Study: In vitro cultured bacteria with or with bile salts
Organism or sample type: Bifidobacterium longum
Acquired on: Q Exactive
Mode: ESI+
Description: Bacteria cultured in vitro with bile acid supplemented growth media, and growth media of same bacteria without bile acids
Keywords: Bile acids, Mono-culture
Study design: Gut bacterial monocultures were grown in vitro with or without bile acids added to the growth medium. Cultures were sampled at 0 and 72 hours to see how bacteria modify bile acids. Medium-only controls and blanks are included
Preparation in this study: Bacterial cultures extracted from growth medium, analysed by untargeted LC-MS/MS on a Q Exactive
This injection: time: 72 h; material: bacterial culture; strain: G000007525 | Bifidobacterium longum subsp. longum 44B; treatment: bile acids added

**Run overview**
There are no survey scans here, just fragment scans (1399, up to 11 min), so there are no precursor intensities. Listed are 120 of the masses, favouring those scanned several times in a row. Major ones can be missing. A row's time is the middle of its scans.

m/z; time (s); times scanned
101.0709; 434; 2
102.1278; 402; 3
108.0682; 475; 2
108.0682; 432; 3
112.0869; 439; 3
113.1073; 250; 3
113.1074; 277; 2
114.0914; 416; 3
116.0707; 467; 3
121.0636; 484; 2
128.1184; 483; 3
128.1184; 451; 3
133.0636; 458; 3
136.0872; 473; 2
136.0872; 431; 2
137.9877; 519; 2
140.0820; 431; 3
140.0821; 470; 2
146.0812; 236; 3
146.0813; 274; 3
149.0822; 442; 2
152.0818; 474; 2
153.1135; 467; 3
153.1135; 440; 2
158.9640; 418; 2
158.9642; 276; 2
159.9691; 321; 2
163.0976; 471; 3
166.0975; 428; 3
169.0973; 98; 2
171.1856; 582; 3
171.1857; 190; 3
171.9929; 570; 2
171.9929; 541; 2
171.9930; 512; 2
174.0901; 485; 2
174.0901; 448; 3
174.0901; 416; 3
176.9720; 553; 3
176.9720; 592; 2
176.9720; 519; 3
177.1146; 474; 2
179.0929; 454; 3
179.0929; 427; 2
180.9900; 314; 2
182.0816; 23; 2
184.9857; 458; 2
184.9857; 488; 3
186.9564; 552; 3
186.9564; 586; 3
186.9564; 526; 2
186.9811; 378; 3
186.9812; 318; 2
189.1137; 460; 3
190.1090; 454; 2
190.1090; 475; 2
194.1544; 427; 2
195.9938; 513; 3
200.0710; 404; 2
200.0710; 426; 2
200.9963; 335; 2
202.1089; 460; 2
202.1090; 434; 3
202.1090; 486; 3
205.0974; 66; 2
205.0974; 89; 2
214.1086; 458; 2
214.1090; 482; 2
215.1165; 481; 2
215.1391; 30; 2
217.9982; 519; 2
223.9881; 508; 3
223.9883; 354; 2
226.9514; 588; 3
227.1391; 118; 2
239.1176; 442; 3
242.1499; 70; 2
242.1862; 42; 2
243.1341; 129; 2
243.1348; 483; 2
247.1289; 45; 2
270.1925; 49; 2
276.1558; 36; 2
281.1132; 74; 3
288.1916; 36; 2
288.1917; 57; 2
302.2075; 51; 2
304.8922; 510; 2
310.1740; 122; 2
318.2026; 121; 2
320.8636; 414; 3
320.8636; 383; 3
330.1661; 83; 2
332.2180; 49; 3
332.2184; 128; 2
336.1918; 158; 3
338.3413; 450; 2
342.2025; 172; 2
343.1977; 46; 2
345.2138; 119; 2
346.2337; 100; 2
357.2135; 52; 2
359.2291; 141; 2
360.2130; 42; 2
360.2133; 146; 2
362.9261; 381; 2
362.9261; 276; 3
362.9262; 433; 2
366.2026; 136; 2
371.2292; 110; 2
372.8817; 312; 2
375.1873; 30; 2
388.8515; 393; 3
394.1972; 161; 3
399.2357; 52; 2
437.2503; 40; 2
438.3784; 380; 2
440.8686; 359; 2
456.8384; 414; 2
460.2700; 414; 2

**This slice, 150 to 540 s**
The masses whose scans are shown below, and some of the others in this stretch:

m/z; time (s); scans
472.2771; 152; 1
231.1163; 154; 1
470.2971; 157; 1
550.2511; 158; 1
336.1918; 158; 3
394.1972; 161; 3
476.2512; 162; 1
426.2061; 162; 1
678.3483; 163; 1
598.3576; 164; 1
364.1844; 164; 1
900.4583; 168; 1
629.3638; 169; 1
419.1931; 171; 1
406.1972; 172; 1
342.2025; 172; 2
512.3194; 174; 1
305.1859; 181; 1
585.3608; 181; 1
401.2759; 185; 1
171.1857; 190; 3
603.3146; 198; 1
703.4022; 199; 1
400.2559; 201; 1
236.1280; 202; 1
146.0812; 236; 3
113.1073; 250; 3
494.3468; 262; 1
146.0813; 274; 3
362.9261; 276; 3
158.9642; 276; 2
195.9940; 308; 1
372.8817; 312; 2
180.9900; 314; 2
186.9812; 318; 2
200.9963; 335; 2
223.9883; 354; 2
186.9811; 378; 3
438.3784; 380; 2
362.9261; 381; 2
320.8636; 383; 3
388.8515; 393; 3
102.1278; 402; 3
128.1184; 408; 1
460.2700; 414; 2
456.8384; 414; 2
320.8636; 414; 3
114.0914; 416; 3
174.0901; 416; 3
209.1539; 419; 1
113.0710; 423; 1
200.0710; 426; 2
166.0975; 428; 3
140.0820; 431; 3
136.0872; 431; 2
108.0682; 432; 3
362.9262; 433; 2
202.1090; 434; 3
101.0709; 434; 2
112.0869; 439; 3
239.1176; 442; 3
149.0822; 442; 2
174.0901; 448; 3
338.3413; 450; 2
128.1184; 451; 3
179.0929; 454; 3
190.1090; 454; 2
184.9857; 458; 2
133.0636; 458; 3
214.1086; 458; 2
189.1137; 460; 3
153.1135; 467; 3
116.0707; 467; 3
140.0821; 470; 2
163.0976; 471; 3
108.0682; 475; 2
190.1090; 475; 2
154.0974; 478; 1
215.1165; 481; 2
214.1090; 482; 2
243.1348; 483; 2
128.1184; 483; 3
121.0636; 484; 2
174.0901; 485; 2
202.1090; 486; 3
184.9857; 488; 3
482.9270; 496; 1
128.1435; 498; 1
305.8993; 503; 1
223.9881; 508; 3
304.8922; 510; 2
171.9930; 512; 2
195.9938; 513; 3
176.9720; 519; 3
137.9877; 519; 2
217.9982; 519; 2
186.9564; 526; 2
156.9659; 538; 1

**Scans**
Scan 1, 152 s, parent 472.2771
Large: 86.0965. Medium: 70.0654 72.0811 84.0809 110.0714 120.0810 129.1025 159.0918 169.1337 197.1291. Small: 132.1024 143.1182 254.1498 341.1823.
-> Ion C21H38N5O7+, likely [M+H]+ of C21H37N5O7; structure open. Class: Carboxylic acids and derivatives. A better scan would help confirm this.
Assigned peaks: 70.0654 = C4H8N+; 72.0811 = C4H10N+; 84.0809 = C5H10N+; 86.0965 = C5H12N+; 110.0714 = C5H8N3+; 120.0810 = C8H10N+; 129.1025 = C6H13N2O+; 132.1024 = C6H14NO2+; 143.1182 = C7H15N2O+; 159.0918 = C10H11N2+; 169.1337 = C9H17N2O+; 197.1291 = C10H17N2O2+; 254.1498 = C12H20N3O3+; 341.1823 = C15H25N4O5+

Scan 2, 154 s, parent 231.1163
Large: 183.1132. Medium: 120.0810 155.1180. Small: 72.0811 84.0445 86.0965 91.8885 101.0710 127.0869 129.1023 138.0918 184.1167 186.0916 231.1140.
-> [M+H]+ of C10H18N2O2S; probably 3-(2-methylsulfanylethyl)-6-propan-2-ylpiperazine-2,5-dione, CSCCC1NC(=O)C(C(C)C)NC1=O or a near isomer.
Assigned peaks: 72.0811 = C4H10N+; 84.0445 = C4H6NO+; 86.0965 = C5H12N+; 120.0810 = C8H10N+; 127.0869 = C6H11N2O+; 155.1180 = C8H15N2O+ (loss of C2H4OS); 183.1132 = C9H15N2O2+ (loss of CH4S); 231.1140 = precursor

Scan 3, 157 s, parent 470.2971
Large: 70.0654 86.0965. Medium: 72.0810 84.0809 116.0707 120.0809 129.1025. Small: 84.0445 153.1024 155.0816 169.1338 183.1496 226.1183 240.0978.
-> Small ions: 169.1338 C9H17N2O+, 155.0816 C7H11N2O2+, 153.1024 C8H13N2O+, 129.1025 C6H13N2O+, 120.0809 C8H10N+, 116.0707 C5H10NO2+, 86.0965 C5H12N+, 84.0809 C5H10N+, 84.0445 C4H6NO+, 72.0810 C4H10N+, 70.0654 C4H8N+. Commonly read as 120.0809 (phenylalanine immonium), 86.0965 (leucine or isoleucine immonium), 84.0809 (lysine or pipecolate immonium), though other structures fit. Ranked ion formulas (unconfirmed): C22H40N5O6+ 0.11.

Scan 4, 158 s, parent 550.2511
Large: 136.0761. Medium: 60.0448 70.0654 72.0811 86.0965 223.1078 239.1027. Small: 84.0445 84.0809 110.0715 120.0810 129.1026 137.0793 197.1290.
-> Best ion formula, uncertain: C25H36N5O9+.
Assigned peaks: 60.0448 = C2H6NO+; 70.0654 = C4H8N+; 72.0811 = C4H10N+; 84.0445 = C4H6NO+; 84.0809 = C5H10N+; 86.0965 = C5H12N+; 110.0715 = C5H8N3+; 120.0810 = C8H10N+; 129.1026 = C6H13N2O+; 136.0761 = C8H10NO+; 197.1290 = C10H17N2O2+; 223.1078 = C11H15N2O3+; 239.1027 = C11H15N2O4+

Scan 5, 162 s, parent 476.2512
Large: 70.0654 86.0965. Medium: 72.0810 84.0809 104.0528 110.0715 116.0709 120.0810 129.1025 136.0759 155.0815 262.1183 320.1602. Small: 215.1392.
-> Best ion formula, uncertain: C20H38N5O6S+.
Assigned peaks: 70.0654 = C4H8N+; 72.0810 = C4H10N+; 84.0809 = C5H10N+; 86.0965 = C5H12N+; 104.0528 = C4H10NS+; 110.0715 = C5H8N3+; 116.0709 = C5H10NO2+; 120.0810 = C8H10N+; 129.1025 = C6H13N2O+; 136.0759 = C8H10NO+; 155.0815 = C7H11N2O2+; 215.1392 = C10H19N2O3+

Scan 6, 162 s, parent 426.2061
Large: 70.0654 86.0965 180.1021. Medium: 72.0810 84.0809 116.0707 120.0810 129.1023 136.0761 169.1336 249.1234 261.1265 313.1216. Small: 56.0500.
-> Ion C20H32N3O5S+, likely [M+H]+ of C20H31N3O5S; structure open.
Assigned peaks: 56.0500 = C3H6N+; 70.0654 = C4H8N+; 72.0810 = C4H10N+; 84.0809 = C5H10N+; 86.0965 = C5H12N+; 116.0707 = C5H10NO2+; 120.0810 = C8H10N+; 129.1023 = C6H13N2O+; 136.0761 = C8H10NO+; 169.1336 = C9H17N2O+; 180.1021 = C10H14NO2+; 249.1234 = C13H17N2O3+; 313.1216 = C14H21N2O4S+

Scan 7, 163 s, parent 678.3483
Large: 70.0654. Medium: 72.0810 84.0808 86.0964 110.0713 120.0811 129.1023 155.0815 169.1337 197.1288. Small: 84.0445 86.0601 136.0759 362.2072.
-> Small ions: 169.1337 C9H17N2O+, 136.0759 C8H10NO+, 129.1023 C6H13N2O+, 120.0811 C8H10N+, 110.0713 C5H8N3+, 86.0964 C5H12N+, 86.0601 C4H8NO+, 84.0808 C5H10N+, 84.0445 C4H6NO+, 72.0810 C4H10N+, 70.0654 C4H8N+. Commonly read as 86.0964 (leucine or isoleucine immonium), 84.0808 (lysine or pipecolate immonium), 70.0654 (proline immonium), though other structures fit.

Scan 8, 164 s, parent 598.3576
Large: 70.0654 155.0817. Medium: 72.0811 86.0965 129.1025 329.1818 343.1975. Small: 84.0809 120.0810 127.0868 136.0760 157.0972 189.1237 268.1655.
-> Small ions: 155.0817 C7H11N2O2+, 136.0760 C8H10NO+, 129.1025 C6H13N2O+, 127.0868 C6H11N2O+, 120.0810 C8H10N+, 86.0965 C5H12N+, 84.0809 C5H10N+, 72.0811 C4H10N+, 70.0654 C4H8N+. Commonly read as 86.0965 (leucine or isoleucine immonium), 70.0654 (proline immonium), though other structures fit.

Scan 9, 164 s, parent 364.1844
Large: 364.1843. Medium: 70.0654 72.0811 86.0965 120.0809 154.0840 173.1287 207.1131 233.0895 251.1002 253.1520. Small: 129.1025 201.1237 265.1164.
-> Best ion formula, uncertain: C16H27N3NaO5+.
Assigned peaks: 70.0654 = C4H8N+; 72.0811 = C4H10N+; 86.0965 = C5H12N+; 120.0809 = C8H10N+; 129.1025 = C6H13N2O+; 154.0840 = C6H13NNaO2+; 173.1287 = C8H17N2O2+; 201.1237 = C9H17N2O3+; 207.1131 = C11H15N2O2+; 233.0895 = C10H14N2NaO3+; 251.1002 = C10H16N2NaO4+; 253.1520 = C11H22N2NaO3+; 265.1164 = C11H18N2NaO4+ (loss of C5H9NO); 364.1843 = precursor

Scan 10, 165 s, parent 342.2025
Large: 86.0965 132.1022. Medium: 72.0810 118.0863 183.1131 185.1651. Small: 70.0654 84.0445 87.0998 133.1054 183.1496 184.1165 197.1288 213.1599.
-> Ion C16H28N3O5+, likely [M+H]+ of C16H27N3O5; structure open. Class: Carboxylic acids and derivatives.
Ranked candidates for C16H27N3O5 [M+H]+: 0.09 CC(C)CC(NC(=O)C(NC(=O)C1CCC(=O)N1)C(C)C)C(=O)O (in silico); 0.04 CCC(C)C(NC(=O)C(NC(=O)C1CCC(=O)N1)C(C)C)C(=O)O (in silico); 0.87 other
Assigned peaks: 70.0654 = C4H8N+; 72.0810 = C4H10N+; 84.0445 = C4H6NO+; 86.0965 = C5H12N+; 118.0863 = C5H12NO2+; 132.1022 = C6H14NO2+; 183.1131 = C9H15N2O2+; 183.1496 = C10H19N2O+; 185.1651 = C10H21N2O+; 197.1288 = C10H17N2O2+; 213.1599 = C11H21N2O2+

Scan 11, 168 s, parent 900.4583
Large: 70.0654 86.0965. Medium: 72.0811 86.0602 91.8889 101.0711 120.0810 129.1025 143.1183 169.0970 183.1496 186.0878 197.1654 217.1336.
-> Small ions: 143.1183 C7H15N2O+, 129.1025 C6H13N2O+, 120.0810 C8H10N+, 101.0711 C4H9N2O+, 86.0965 C5H12N+, 86.0602 C4H8NO+, 72.0811 C4H10N+, 70.0654 C4H8N+. Commonly read as 86.0965 (leucine or isoleucine immonium), 70.0654 (proline immonium), though other structures fit.

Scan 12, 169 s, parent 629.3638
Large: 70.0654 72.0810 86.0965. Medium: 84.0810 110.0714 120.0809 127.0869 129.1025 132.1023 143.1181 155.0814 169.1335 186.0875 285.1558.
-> Small ions: 143.1181 C7H15N2O+, 132.1023 C6H14NO2+, 129.1025 C6H13N2O+, 127.0869 C6H11N2O+, 120.0809 C8H10N+, 110.0714 C5H8N3+, 86.0965 C5H12N+, 84.0810 C5H10N+, 72.0810 C4H10N+, 70.0654 C4H8N+. Commonly read as 120.0809 (phenylalanine immonium), 110.0714 (histidine immonium), 86.0965 (leucine or isoleucine immonium), though other structures fit.

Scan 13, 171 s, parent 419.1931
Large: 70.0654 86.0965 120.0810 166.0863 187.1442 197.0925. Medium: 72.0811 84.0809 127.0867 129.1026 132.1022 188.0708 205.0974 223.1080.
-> Ion C20H27N4O6+, likely [M+H]+ of C20H26N4O6; structure open. A better scan would help confirm this.
Assigned peaks: 70.0654 = C4H8N+; 72.0811 = C4H10N+; 84.0809 = C5H10N+; 86.0965 = C5H12N+; 120.0810 = C8H10N+; 127.0867 = C6H11N2O+; 129.1026 = C6H13N2O+; 132.1022 = C6H14NO2+; 166.0863 = C9H12NO2+; 187.1442 = C9H19N2O2+; 188.0708 = C11H10NO2+; 197.0925 = C9H13N2O3+; 205.0974 = C11H13N2O2+; 223.1080 = C11H15N2O3+

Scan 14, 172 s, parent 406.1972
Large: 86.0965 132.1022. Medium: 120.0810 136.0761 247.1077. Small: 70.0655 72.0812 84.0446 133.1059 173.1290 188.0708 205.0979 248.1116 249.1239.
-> Best ion formula, uncertain: C20H28N3O6+.
Assigned peaks: 70.0655 = C4H8N+; 72.0812 = C4H10N+; 84.0446 = C4H6NO+; 86.0965 = C5H12N+; 120.0810 = C8H10N+; 132.1022 = C6H14NO2+; 136.0761 = C8H10NO+; 173.1290 = C8H17N2O2+; 188.0708 = C11H10NO2+; 205.0979 = C11H13N2O2+; 247.1077 = C13H15N2O3+; 249.1239 = C13H17N2O3+

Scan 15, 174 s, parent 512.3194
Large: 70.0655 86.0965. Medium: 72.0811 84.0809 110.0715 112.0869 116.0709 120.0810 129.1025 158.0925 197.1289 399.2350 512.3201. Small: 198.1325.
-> Small ions: 158.0925 C6H12N3O2+, 129.1025 C6H13N2O+, 120.0810 C8H10N+, 116.0709 C5H10NO2+, 112.0869 C5H10N3+, 86.0965 C5H12N+, 84.0809 C5H10N+, 72.0811 C4H10N+, 70.0655 C4H8N+. Commonly read as 120.0810 (phenylalanine immonium), 86.0965 (leucine or isoleucine immonium), 84.0809 (lysine or pipecolate immonium), though other structures fit.

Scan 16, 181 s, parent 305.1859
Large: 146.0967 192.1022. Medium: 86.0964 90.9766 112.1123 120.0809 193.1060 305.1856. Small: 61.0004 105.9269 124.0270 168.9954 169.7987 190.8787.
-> Ion C17H25N2O3+, likely [M+H]+ of C17H24N2O3; structure open.
Assigned peaks: 86.0964 = C5H12N+; 112.1123 = C7H14N+; 120.0809 = C8H10N+; 146.0967 = C10H12N+; 192.1022 = C11H14NO2+; 305.1856 = precursor

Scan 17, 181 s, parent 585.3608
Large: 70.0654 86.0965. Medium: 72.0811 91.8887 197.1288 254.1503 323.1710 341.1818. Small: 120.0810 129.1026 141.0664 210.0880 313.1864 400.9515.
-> Ion C27H49N6O8+, likely [M+H]+ of C27H48N6O8; structure open. A better scan would help confirm this.
Assigned peaks: 70.0654 = C4H8N+; 72.0811 = C4H10N+; 86.0965 = C5H12N+; 120.0810 = C8H10N+; 129.1026 = C6H13N2O+; 141.0664 = C6H9N2O2+; 197.1288 = C10H17N2O2+; 210.0880 = C9H12N3O3+; 254.1503 = C12H20N3O3+; 341.1818 = C15H25N4O5+

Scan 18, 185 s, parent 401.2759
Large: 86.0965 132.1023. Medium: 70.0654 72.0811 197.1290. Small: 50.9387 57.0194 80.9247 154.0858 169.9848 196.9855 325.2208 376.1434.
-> Small ions: 132.1023 C6H14NO2+, 86.0965 C5H12N+, 72.0811 C4H10N+, 70.0654 C4H8N+. Commonly read as 86.0965 (leucine or isoleucine immonium), though other structures fit. Ranked ion formulas (unconfirmed): C19H37N4O5+ 0.32.

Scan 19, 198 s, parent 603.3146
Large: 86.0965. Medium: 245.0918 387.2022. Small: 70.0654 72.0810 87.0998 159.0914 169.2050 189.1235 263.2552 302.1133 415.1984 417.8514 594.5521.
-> Small ions: 159.0914 C10H11N2+, 86.0965 C5H12N+, 72.0810 C4H10N+, 70.0654 C4H8N+. Commonly read as 86.0965 (leucine or isoleucine immonium), though other structures fit.

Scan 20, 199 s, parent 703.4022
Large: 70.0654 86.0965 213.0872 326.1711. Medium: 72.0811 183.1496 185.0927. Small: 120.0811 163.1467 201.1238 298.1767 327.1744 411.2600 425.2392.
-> Small ions: 120.0811 C8H10N+, 86.0965 C5H12N+, 72.0811 C4H10N+, 70.0654 C4H8N+. Commonly read as 86.0965 (leucine or isoleucine immonium), 70.0654 (proline immonium), though other structures fit. Ranked ion formulas (unconfirmed): C34H59N2O13+ 0.14.

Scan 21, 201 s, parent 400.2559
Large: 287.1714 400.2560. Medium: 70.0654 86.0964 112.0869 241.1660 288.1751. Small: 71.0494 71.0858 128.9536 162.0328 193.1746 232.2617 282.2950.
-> Best ion formula, uncertain: C18H34N5O5+.
Assigned peaks: 70.0654 = C4H8N+; 71.0494 = C4H7O+; 71.0858 = C5H11+; 86.0964 = C5H12N+; 112.0869 = C5H10N3+; 241.1660 = C11H21N4O2+; 287.1714 = C12H23N4O4+; 400.2560 = precursor

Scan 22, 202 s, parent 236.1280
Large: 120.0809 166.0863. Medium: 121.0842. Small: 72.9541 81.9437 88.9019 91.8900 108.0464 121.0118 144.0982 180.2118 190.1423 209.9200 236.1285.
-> [M+H]+ of C13H17NO3; probably Phe-C4:0, CCCC(=O)NC(Cc1ccccc1)C(=O)O or a near isomer. A better scan would help confirm this.
Ranked candidates for C13H17NO3 [M+H]+: 0.48 Phe-C4:0, CCCC(=O)NC(Cc1ccccc1)C(=O)O; 0.16 2-(2-methylpropanoylamino)-3-phenylpropanoic acid, CC(C)C(=O)NC(Cc1ccccc1)C(=O)O; 0.36 other
Assigned peaks: 120.0809 = C8H10N+; 166.0863 = C9H12NO2+ (loss of C4H6O); 236.1285 = precursor

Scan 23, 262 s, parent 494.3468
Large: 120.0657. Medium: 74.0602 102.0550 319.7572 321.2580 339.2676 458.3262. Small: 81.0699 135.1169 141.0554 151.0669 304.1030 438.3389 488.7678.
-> Mass differences fit 2 H2O to 458.3262. Small ions: 141.0554 C7H9O3+, 135.1169 C10H15+, 120.0657 C4H10NO3+, 102.0550 C4H8NO2+, 81.0699 C6H9+, 74.0602 C3H8NO+. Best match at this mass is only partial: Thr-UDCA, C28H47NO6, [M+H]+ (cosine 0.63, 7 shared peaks).

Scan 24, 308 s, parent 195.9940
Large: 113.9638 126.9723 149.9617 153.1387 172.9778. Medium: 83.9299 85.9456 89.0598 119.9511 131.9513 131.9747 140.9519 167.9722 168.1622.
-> Reads as inorganic or metal-containing ion.

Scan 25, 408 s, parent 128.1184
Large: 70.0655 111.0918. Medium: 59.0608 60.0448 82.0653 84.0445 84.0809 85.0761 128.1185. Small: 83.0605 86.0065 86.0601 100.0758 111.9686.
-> Ion C6H14N3+, likely [M+H]+ of C6H13N3; structure open.
Assigned peaks: 59.0608 = C2H7N2+ (loss of C4H7N); 70.0655 = C4H8N+ (loss of C2H6N2); 82.0653 = C5H8N+ (loss of CH6N2); 83.0605 = C4H7N2+ (loss of C2H7N); 84.0809 = C5H10N+ (loss of CH4N2); 85.0761 = C4H9N2+ (loss of C2H5N); 111.0918 = C6H11N2+ (loss of NH3); 128.1185 = precursor

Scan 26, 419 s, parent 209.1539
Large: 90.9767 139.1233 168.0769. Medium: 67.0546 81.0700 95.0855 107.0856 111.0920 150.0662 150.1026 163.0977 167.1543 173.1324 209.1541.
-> Best ion formula, uncertain: C13H21O2+. Much of the strong signal is not assigned to this ion.

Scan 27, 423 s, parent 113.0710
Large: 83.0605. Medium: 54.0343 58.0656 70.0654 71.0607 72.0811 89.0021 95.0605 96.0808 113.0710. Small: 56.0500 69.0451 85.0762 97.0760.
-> Ion C5H9N2O+, likely [M+H]+ of C5H8N2O; structure open.
Assigned peaks: 54.0343 = C3H4N+ (loss of C2H5NO); 56.0500 = C3H6N+ (loss of C2H3NO); 58.0656 = C3H8N+ (loss of C2HNO); 69.0451 = C3H5N2+ (loss of C2H4O); 70.0654 = C4H8N+ (loss of HNCO); 71.0607 = C3H7N2+ (loss of C2H2O); 83.0605 = C4H7N2+ (loss of CH2O); 85.0762 = C4H9N2+ (loss of CO); 95.0605 = C5H7N2+ (loss of H2O); 113.0710 = precursor

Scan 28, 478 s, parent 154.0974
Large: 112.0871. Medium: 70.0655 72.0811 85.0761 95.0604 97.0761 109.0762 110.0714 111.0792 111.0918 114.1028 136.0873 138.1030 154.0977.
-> [M+H]+ of C7H11N3O; best candidate, uncertain: N-Acetylhistamine, CC(=O)NCCc1c[nH]cn1.
Ranked candidates for C7H11N3O [M+H]+: 0.58 N-Acetylhistamine, CC(=O)NCCc1c[nH]cn1; 0.42 other
Assigned peaks: 70.0655 = C4H8N+ (loss of C3H4N2O); 72.0811 = C4H10N+ (loss of C3H2N2O); 85.0761 = C4H9N2+ (loss of C3H3NO); 95.0604 = C5H7N2+ (loss of C2H5NO); 97.0761 = C5H9N2+ (loss of C2H3NO); 109.0762 = C6H9N2+ (loss of CH3NO); 110.0714 = C5H8N3+ (loss of C2H4O); 111.0918 = C6H11N2+ (loss of HNCO); 112.0871 = C5H10N3+ (loss of C2H2O); 136.0873 = C7H10N3+ (loss of H2O); 154.0977 = precursor

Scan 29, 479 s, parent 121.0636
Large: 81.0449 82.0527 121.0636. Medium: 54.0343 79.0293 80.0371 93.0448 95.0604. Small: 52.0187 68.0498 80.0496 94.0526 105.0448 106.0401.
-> Small ions: 106.0401 C5H4N3+, 93.0448 C5H5N2+, 81.0449 C4H5N2+, 79.0293 C4H3N2+, 54.0343 C3H4N+.

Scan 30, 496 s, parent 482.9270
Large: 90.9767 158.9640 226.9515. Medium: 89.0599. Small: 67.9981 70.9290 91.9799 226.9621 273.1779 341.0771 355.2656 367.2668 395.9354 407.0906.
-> Reads as inorganic or metal-containing ion.

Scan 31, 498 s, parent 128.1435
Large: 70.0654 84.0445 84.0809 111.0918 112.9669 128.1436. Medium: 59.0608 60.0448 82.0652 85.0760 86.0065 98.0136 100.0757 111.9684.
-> Best ion formula, uncertain: C8H18N+. A better scan would help confirm this. Much of the strong signal is not assigned to this ion.

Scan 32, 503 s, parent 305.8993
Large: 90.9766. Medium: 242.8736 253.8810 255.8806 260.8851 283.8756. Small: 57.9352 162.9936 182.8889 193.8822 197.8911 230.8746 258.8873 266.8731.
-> Reads as inorganic or metal-containing ion.

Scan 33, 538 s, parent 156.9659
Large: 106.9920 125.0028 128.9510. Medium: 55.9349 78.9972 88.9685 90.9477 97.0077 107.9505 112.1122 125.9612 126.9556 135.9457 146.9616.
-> Reads as inorganic or metal-containing ion.

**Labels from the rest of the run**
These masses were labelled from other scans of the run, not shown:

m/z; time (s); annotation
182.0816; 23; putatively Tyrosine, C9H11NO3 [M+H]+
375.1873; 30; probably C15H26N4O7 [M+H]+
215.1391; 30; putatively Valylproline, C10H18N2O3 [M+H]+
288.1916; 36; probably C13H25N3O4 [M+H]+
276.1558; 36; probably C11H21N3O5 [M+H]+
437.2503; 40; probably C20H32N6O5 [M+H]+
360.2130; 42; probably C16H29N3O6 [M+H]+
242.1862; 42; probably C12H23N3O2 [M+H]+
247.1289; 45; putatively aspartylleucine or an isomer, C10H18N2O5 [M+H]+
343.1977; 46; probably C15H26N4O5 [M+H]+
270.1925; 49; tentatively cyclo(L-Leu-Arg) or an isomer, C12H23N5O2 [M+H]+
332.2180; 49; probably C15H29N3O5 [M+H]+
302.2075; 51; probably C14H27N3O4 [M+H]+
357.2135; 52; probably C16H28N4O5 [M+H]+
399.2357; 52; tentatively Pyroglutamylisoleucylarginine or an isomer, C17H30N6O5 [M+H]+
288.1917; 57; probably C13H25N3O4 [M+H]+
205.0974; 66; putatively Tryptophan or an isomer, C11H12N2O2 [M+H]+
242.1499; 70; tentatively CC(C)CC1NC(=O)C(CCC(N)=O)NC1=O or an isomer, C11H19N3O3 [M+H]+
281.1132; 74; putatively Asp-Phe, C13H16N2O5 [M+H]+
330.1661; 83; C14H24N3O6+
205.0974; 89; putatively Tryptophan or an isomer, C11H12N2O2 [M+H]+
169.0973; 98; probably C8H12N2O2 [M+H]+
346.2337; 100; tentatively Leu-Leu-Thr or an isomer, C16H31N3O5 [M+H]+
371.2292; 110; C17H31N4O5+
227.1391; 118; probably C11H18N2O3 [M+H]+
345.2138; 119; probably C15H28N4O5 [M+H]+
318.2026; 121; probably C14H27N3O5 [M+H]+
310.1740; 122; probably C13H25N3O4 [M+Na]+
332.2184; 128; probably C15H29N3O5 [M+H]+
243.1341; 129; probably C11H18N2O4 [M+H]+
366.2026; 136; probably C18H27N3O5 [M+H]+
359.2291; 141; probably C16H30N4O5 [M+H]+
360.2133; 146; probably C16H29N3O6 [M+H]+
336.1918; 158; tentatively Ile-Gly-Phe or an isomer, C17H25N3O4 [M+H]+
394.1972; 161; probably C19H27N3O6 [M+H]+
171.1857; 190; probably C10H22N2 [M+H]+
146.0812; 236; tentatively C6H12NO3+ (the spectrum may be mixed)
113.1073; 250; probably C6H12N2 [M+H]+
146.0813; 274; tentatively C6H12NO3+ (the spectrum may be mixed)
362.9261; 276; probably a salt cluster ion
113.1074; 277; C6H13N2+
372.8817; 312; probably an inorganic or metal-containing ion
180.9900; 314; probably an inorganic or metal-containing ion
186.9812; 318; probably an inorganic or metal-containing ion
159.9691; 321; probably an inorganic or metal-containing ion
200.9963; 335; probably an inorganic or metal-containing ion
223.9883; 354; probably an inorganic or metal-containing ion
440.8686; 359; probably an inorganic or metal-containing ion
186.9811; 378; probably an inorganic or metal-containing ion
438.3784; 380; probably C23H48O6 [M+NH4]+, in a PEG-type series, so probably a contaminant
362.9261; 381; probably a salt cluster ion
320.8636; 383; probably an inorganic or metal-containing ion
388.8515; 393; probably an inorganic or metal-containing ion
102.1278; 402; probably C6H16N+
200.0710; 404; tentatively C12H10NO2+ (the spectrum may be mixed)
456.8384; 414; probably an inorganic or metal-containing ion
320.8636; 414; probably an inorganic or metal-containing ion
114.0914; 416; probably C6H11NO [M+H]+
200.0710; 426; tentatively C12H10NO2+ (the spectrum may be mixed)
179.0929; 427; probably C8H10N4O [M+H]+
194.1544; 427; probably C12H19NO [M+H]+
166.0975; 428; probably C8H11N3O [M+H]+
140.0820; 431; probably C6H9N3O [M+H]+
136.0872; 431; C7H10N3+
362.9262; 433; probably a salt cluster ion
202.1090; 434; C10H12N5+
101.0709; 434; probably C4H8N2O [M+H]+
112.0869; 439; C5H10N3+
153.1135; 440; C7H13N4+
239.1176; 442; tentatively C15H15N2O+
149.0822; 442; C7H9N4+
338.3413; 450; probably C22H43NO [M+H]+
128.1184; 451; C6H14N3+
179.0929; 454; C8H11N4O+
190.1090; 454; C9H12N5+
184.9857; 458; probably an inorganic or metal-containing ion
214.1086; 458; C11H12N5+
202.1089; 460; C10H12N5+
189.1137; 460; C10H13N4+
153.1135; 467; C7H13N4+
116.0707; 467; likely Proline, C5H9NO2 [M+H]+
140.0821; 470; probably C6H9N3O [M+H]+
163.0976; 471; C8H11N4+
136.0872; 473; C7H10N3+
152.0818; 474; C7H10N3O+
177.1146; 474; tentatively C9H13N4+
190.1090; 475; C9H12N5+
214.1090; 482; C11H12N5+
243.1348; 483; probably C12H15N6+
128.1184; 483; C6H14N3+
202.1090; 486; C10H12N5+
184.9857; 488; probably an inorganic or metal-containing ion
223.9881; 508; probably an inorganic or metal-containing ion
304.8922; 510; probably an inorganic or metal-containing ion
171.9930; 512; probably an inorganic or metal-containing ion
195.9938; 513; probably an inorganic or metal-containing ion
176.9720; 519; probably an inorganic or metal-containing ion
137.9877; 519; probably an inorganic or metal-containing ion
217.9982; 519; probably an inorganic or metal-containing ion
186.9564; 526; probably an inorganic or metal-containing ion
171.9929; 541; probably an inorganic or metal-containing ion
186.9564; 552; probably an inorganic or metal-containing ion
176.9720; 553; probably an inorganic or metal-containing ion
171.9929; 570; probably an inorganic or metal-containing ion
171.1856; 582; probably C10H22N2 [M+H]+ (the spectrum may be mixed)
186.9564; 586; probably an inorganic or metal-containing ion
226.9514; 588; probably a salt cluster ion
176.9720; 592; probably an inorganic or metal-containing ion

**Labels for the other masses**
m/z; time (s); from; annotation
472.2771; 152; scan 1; probably C21H37N5O7 [M+H]+
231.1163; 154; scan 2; likely 3-(2-methylsulfanylethyl)-6-propan-2-ylpiperazine-2,5-dione or an isomer, C10H18N2O2S [M+H]+
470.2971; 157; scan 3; unlabelled
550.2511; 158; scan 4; tentatively C25H36N5O9+
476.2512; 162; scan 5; tentatively C20H38N5O6S+
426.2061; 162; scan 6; probably C20H31N3O5S [M+H]+
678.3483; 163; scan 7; unlabelled
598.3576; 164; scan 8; unlabelled
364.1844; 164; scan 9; tentatively C16H27N3NaO5+
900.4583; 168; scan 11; unlabelled
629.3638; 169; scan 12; unlabelled
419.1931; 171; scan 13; probably C20H26N4O6 [M+H]+
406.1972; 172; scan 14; tentatively C20H28N3O6+
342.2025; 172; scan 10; probably C16H27N3O5 [M+H]+
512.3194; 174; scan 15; unlabelled
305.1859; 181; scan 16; probably C17H24N2O3 [M+H]+
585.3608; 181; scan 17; probably C27H48N6O8 [M+H]+
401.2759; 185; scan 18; unlabelled
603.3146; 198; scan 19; unlabelled
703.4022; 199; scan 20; unlabelled
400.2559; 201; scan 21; tentatively C18H34N5O5+
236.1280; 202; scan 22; likely Phe-C4:0 or an isomer, C13H17NO3 [M+H]+
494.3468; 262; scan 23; unlabelled
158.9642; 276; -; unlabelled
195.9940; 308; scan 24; probably an inorganic or metal-containing ion
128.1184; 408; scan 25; probably C6H13N3 [M+H]+
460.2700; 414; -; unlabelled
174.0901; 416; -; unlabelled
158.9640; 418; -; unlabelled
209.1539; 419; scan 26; tentatively C13H21O2+ (the spectrum may be mixed)
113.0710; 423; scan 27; probably C5H8N2O [M+H]+
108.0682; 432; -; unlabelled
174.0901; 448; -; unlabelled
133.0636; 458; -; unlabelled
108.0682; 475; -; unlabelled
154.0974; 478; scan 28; tentatively N-Acetylhistamine, C7H11N3O [M+H]+
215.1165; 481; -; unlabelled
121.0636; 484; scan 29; unlabelled
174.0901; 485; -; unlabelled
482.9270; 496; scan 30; probably an inorganic or metal-containing ion
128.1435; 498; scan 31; tentatively C8H18N+ (the spectrum may be mixed)
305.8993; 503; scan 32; probably an inorganic or metal-containing ion
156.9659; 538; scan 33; probably an inorganic or metal-containing ion